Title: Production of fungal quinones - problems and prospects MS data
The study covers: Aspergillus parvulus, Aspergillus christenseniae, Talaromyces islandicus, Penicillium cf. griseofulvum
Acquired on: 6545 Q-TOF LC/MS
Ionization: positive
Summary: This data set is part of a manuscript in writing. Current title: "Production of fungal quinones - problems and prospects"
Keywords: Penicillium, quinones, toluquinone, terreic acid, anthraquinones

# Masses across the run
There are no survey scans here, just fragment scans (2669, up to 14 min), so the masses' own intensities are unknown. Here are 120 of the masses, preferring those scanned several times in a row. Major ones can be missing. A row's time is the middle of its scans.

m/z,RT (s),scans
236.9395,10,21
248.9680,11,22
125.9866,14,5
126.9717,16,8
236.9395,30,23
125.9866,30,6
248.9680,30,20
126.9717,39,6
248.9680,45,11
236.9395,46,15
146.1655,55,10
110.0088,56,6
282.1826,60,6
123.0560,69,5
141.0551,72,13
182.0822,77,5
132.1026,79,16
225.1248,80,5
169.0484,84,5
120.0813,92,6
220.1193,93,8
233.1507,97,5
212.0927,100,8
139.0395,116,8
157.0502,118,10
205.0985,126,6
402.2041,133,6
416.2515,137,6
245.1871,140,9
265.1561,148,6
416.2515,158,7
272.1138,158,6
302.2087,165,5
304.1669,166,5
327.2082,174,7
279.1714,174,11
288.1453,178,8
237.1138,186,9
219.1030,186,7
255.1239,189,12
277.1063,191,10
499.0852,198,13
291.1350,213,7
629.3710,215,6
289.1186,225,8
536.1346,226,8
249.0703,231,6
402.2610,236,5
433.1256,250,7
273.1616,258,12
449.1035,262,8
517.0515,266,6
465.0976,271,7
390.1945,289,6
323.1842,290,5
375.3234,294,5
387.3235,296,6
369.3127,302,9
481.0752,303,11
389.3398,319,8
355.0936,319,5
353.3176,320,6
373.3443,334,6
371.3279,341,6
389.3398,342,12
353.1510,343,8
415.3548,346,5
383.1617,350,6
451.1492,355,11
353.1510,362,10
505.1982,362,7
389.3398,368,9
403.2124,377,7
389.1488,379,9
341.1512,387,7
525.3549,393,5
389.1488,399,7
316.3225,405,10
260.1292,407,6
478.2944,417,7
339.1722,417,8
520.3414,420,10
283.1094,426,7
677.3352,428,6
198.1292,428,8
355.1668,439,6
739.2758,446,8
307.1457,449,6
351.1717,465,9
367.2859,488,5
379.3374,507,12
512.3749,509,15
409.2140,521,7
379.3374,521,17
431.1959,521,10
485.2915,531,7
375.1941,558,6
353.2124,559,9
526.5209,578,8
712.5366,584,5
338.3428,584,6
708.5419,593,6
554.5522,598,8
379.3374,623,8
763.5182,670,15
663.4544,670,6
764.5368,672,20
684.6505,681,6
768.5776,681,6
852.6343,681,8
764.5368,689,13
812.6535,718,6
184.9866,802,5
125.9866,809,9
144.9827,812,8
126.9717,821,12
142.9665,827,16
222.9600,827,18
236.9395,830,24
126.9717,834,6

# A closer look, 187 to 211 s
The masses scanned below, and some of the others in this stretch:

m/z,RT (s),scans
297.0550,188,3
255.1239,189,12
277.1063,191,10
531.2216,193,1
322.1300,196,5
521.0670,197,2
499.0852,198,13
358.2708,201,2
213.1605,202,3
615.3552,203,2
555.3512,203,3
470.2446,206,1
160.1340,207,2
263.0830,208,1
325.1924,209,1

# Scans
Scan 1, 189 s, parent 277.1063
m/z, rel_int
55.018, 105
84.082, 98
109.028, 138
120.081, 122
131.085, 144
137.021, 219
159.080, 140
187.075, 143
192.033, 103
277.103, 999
By mass alone: 131.085 C10H11+, 120.081 C8H10N+, 84.082 C5H10N+, 55.018 C3H3O+. Possible markers: 120.081 (phenylalanine immonium), 84.082 (lysine or pipecolate immonium).

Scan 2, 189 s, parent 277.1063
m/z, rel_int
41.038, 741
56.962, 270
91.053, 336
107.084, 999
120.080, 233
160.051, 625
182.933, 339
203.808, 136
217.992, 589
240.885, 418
By mass alone: 120.080 C8H10N+, 41.038 C3H5+. Possible markers: 120.080 (phenylalanine immonium).

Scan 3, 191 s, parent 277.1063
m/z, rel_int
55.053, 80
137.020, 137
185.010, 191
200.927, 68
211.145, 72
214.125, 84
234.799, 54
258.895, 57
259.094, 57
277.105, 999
Ion formula probably C15H17O5+. This scan alone may not settle the call.

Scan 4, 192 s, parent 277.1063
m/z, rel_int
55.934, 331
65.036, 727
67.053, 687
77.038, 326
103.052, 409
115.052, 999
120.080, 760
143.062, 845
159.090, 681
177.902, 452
Mass differences fit C6H10O5 to 115.052. By mass alone: 120.080 C8H10N+, 77.038 C6H5+. Possible markers: 120.080 (phenylalanine immonium).

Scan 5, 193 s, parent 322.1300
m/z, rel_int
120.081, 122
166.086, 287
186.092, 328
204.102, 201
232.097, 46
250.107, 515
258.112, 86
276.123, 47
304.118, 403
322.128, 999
Ion C16H20NO6+, likely [M+H]+ of C16H19NO6; structure open. (p = 0.91). Likely class: Carboxylic acids and derivatives.
Fragment ions: 120.081 C8H10N+; 166.086 C9H12NO2+; 186.092 C12H12NO+; 204.102 C12H14NO2+; 232.097 C13H14NO3+ (loss of C3H6O3); 250.107 C13H16NO4+ (loss of C3H4O2); 258.112 C15H16NO3+ (loss of CH2O2 + H2O); 276.123 C15H18NO4+ (loss of CH2O2); 304.118 C16H18NO5+ (loss of H2O); 322.128 precursor

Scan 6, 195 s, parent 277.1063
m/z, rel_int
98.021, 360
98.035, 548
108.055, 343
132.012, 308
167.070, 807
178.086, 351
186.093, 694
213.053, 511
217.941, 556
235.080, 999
Ion formula probably C15H17O5+. This scan alone may not settle the call. Some main peaks are unassigned, so the spectrum may be mixed.

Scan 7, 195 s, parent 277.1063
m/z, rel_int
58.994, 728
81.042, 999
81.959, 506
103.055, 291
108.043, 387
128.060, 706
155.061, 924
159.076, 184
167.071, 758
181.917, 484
Ion formula probably C15H17O5+. This scan alone may not settle the call. Some main peaks are unassigned, so the spectrum may be mixed.

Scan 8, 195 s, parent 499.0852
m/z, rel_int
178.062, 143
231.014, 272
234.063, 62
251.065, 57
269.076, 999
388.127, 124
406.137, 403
Ion formula probably C20H23N2O9S2+. (p = 0.66).
Chance of each structure for C20H22N2O9S2 [M+H]+: Pretrichodermamide A, COc1ccc(C2SSC34CC5(O)C(O)C=CC(O)C5ON3C(=O)C2NC4=O)c(O)c1OC: 0.45; something else: 0.55
Fragment ions: 178.062 C10H10O3+•; 388.127 C19H20N2O7+•; 406.137 C19H22N2O8+•

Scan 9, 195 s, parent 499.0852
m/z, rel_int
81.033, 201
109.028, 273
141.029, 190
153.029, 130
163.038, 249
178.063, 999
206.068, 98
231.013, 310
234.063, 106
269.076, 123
By mass alone: 141.029 C5H5N2O3+. Formula candidates: C19H19N2O14+, score 0.12.

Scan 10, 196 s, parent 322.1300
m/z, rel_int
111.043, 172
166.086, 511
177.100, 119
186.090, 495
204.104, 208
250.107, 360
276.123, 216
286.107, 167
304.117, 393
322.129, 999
Ion C16H20NO6+, likely [M+H]+ of C16H19NO6; structure open. (p = 0.89). Likely class: Carboxylic acids and derivatives.
Fragment ions: 111.043 C6H7O2+; 166.086 C9H12NO2+; 186.090 C12H12NO+; 250.107 C13H16NO4+ (loss of C3H4O2); 276.123 C15H18NO4+ (loss of CH2O2); 286.107 C16H16NO4+ (loss of 2 H2O); 304.117 C16H18NO5+ (loss of H2O); 322.129 precursor

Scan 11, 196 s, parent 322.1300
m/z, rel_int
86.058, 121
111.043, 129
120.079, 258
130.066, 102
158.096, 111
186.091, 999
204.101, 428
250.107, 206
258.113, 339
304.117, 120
Ion C16H20NO6+, likely [M+H]+ of C16H19NO6; structure open. (p = 0.91). Likely class: Carboxylic acids and derivatives.
Fragment ions: 130.066 C9H8N+; 158.096 C11H12N+; 186.091 C12H12NO+; 204.101 C12H14NO2+; 250.107 C13H16NO4+ (loss of C3H4O2); 258.113 C15H16NO3+ (loss of CH2O2 + H2O); 304.117 C16H18NO5+ (loss of H2O)

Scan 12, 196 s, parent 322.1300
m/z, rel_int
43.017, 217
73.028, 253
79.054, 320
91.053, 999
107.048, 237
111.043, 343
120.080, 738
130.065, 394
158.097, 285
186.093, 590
Ion C16H20NO6+, likely [M+H]+ of C16H19NO6; structure open. (p = 0.88).
Fragment ions: 43.017 C2H3O+; 73.028 C3H5O2+; 79.054 C6H7+; 91.053 C7H7+; 107.048 C7H7O+; 111.043 C6H7O2+; 120.080 C8H10N+; 130.065 C9H8N+; 158.097 C11H12N+

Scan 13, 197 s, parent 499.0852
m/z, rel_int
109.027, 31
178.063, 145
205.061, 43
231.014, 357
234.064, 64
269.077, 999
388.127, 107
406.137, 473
Ion formula probably C20H23N2O9S2+. (p = 0.66).
Chance of each structure for C20H22N2O9S2 [M+H]+: Pretrichodermamide A, COc1ccc(C2SSC34CC5(O)C(O)C=CC(O)C5ON3C(=O)C2NC4=O)c(O)c1OC: 0.45; something else: 0.55
Fragment ions: 178.063 C10H10O3+•; 205.061 C10H9N2O3+; 388.127 C19H20N2O7+•; 406.137 C19H22N2O8+•

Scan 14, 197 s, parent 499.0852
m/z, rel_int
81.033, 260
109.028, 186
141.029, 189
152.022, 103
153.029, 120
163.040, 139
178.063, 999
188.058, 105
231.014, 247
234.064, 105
Formula candidates: C19H19N2O14+, score 0.11.

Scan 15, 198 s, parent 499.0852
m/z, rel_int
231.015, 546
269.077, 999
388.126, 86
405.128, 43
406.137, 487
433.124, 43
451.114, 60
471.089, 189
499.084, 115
Ion formula probably C20H23N2O9S2+. (p = 0.66).
Chance of each structure for C20H22N2O9S2 [M+H]+: Pretrichodermamide A, COc1ccc(C2SSC34CC5(O)C(O)C=CC(O)C5ON3C(=O)C2NC4=O)c(O)c1OC: 0.45; something else: 0.55
Fragment ions: 405.128 C19H21N2O8+ (loss of CH2OS2); 406.137 C19H22N2O8+•; 433.124 C20H21N2O9+ (loss of H2S2); 451.114 C20H23N2O8S+ (loss of OS); 471.089 C19H23N2O8S2+ (loss of CO); 499.084 precursor

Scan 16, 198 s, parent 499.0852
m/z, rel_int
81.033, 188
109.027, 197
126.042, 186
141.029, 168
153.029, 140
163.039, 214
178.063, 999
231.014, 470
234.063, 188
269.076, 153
By mass alone: 153.029 C6H5N2O3+, 141.029 C5H5N2O3+. Formula candidates: C19H19N2O14+, score 0.15.

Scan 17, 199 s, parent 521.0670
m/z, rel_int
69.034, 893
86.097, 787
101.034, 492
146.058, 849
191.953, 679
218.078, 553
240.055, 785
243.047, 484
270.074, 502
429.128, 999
By mass alone: 101.034 C3H5N2O2+, 86.097 C5H12N+, 69.034 C4H5O+. Possible markers: 86.097 (leucine or isoleucine immonium).

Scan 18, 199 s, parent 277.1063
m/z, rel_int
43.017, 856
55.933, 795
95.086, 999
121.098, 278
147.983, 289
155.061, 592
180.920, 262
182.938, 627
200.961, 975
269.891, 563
By mass alone: 95.086 C7H11+, 43.017 C2H3O+.

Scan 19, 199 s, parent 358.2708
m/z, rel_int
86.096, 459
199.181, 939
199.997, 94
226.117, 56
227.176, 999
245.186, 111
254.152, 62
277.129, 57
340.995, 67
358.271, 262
Ion C18H36N3O4+, likely [M+H]+ of C18H35N3O4; structure open. (p = 0.96).
Chance of each structure for C18H35N3O4 [M+H]+: Leu-leu-leu, CC(C)CC(N)C(=O)NC(CC(C)C)C(=O)NC(CC(C)C)C(=O)O: 0.14; Ile-Ile-Ile, CCC(C)C(N)C(=O)NC(C(=O)NC(C(=O)O)C(C)CC)C(C)CC: 0.04; Ile-Leu-Leu, CCC(C)C(N)C(=O)NC(CC(C)C)C(=O)NC(CC(C)C)C(=O)O: 0.03; Leu-Ile-Leu, CCC(C)C(NC(=O)C(N)CC(C)C)C(=O)NC(CC(C)C)C(=O)O: 0.03; something else: 0.76
Fragment ions: 86.096 C5H12N+; 199.181 C11H23N2O+; 227.176 C12H23N2O2+; 245.186 C12H25N2O3+; 358.271 precursor

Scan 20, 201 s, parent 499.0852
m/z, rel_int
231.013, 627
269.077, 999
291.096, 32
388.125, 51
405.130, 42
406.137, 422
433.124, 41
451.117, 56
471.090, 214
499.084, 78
Ion formula probably C20H23N2O9S2+. (p = 0.66).
Chance of each structure for C20H22N2O9S2 [M+H]+: Pretrichodermamide A, COc1ccc(C2SSC34CC5(O)C(O)C=CC(O)C5ON3C(=O)C2NC4=O)c(O)c1OC: 0.45; something else: 0.55
Fragment ions: 405.130 C19H21N2O8+ (loss of CH2OS2); 406.137 C19H22N2O8+•; 433.124 C20H21N2O9+ (loss of H2S2); 451.117 C20H23N2O8S+ (loss of OS); 471.090 C19H23N2O8S2+ (loss of CO); 499.084 precursor

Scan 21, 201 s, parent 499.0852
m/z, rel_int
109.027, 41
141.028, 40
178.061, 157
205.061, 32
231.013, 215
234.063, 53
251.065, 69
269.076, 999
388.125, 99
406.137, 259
Ion formula probably C20H23N2O9S2+. (p = 0.66).
Chance of each structure for C20H22N2O9S2 [M+H]+: Pretrichodermamide A, COc1ccc(C2SSC34CC5(O)C(O)C=CC(O)C5ON3C(=O)C2NC4=O)c(O)c1OC: 0.45; something else: 0.55
Fragment ions: 141.028 C5H5N2O3+; 178.061 C10H10O3+•; 406.137 C19H22N2O8+•

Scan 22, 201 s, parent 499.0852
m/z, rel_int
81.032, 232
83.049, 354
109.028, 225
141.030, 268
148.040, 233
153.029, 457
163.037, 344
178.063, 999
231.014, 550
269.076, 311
By mass alone: 153.029 C6H5N2O3+.

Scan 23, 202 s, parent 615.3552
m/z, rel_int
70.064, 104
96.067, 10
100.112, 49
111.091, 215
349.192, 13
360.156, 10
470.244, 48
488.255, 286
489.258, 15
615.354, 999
By mass alone: 111.091 C6H11N2+, 100.112 C6H14N+, 70.064 C4H8N+. Possible markers: 70.064 (proline immonium).

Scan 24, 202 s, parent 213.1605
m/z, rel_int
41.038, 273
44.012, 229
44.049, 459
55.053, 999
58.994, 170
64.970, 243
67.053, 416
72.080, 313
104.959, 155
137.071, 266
Ion C11H21N2O2+, likely [M+H]+ of C11H20N2O2; structure open. (p = 0.78).
Fragment ions: 41.038 C3H5+; 44.012 CH2NO+; 44.049 C2H6N+; 55.053 C4H7+; 67.053 C5H7+; 72.080 C4H10N+

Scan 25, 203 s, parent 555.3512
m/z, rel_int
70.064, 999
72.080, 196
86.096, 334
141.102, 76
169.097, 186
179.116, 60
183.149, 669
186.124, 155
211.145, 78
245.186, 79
By mass alone: 86.096 C5H12N+, 72.080 C4H10N+, 70.064 C4H8N+. Possible markers: 86.096 (leucine or isoleucine immonium), 70.064 (proline immonium).

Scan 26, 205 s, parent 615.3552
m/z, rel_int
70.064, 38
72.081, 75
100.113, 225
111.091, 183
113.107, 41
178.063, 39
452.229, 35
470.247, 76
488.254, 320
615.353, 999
By mass alone: 113.107 C6H13N2+, 100.113 C6H14N+, 72.081 C4H10N+, 70.064 C4H8N+.

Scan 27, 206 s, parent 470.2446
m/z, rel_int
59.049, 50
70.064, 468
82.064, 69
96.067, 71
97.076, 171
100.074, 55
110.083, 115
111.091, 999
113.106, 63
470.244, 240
By mass alone: 113.106 C6H13N2+, 111.091 C6H11N2+, 97.076 C5H9N2+, 70.064 C4H8N+, 59.049 C3H7O+. Possible markers: 70.064 (proline immonium). Formula candidates: C29H32N3O3+, score 0.14.

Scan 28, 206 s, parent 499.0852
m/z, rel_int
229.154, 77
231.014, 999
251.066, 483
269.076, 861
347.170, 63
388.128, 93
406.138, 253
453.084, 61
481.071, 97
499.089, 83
Ion formula probably C20H23N2O9S2+. (p = 0.66).
Chance of each structure for C20H22N2O9S2 [M+H]+: Pretrichodermamide A, COc1ccc(C2SSC34CC5(O)C(O)C=CC(O)C5ON3C(=O)C2NC4=O)c(O)c1OC: 0.45; something else: 0.55
Fragment ions: 406.138 C19H22N2O8+•; 481.071 C20H21N2O8S2+ (loss of H2O)

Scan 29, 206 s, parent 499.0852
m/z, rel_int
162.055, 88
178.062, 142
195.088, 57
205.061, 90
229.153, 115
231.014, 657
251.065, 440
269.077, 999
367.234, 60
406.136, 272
Ion formula probably C20H23N2O9S2+. (p = 0.66).
Chance of each structure for C20H22N2O9S2 [M+H]+: Pretrichodermamide A, COc1ccc(C2SSC34CC5(O)C(O)C=CC(O)C5ON3C(=O)C2NC4=O)c(O)c1OC: 0.45; something else: 0.55
Fragment ions: 162.055 C9H8NO2+; 178.062 C10H10O3+•; 205.061 C10H9N2O3+; 406.136 C19H22N2O8+•

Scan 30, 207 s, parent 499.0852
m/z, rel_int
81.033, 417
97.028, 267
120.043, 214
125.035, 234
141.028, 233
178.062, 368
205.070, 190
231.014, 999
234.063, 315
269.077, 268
By mass alone: 141.028 C5H5N2O3+.

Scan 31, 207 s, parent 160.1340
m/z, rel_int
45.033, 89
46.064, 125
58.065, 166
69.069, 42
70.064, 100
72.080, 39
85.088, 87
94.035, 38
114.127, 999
The ion is C8H18NO2+. (p = 1.00). Likely class: Carboxylic acids and derivatives.
Fragment ions: 45.033 C2H5O+; 46.064 C2H8N+; 58.065 C3H8N+; 69.069 C5H9+ (loss of C3H9NO2); 70.064 C4H8N+ (loss of C4H10O2); 114.127 C7H16N+ (loss of CH2O2)

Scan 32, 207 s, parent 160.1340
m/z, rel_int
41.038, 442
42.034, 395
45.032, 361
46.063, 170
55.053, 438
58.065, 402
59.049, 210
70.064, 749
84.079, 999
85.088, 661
The ion is C8H18NO2+. (p = 0.99).
Fragment ions: 41.038 C3H5+; 42.034 C2H4N+; 55.053 C4H7+; 58.065 C3H8N+; 59.049 C3H7O+; 70.064 C4H8N+ (loss of C4H10O2)

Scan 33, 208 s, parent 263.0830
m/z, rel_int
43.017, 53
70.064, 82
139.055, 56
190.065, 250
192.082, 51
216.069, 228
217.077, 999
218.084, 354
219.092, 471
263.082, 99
Ion C16H11N2O2+, likely [M+H]+ of C16H10N2O2; structure open. (p = 0.95).
Fragment ions: 43.017 C2H3O+; 139.055 C11H7+; 190.065 C14H8N+ (loss of C2H3NO2); 216.069 C15H8N2+•; 217.077 C15H9N2+ (loss of CH2O2); 218.084 C15H10N2+•; 219.092 C15H11N2+ (loss of CO2); 263.082 precursor

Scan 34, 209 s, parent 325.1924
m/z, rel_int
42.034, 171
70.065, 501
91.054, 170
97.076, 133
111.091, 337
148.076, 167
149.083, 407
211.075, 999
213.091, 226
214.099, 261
Formula candidates: C20H25N2O2+, score 0.82. The first would be C20H24N2O2 as [M+H]+. If C20H25N2O2+: fragments: 213.091 C14H13O2+, 211.075 C14H11O2+, 148.076 C9H10NO+, 111.091 C6H11N2+, 97.076 C5H9N2+, 91.054 C7H7+, 70.065 C4H8N+, 42.034 C2H4N+.

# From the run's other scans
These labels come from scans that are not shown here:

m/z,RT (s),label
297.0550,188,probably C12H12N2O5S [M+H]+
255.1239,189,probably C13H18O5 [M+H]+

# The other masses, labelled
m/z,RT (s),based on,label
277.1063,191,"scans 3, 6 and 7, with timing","tentatively C15H17O5+, though it may just be [M+Na]+ of the molecule that gives 255.1239 (C13H18O5)"
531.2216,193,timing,probably [2M+Na]+ of the molecule that gives 255.1239 (C13H18O5)
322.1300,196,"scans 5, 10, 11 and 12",probably C16H19NO6 [M+H]+
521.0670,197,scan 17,unknown
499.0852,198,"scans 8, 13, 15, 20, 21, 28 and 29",tentatively C20H23N2O9S2+
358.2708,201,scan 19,probably C18H35N3O4 [M+H]+
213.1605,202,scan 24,probably C11H20N2O2 [M+H]+
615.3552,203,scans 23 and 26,unknown
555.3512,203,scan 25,unknown
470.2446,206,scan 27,unknown
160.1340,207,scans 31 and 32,C8H18NO2+
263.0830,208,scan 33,probably C16H10N2O2 [M+H]+
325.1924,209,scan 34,unknown

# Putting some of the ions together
- At 189 s, 2 masses probably come from one molecule, C13H18O5: 255.1239 [M+H]+ and 531.2216 [2M+Na]+.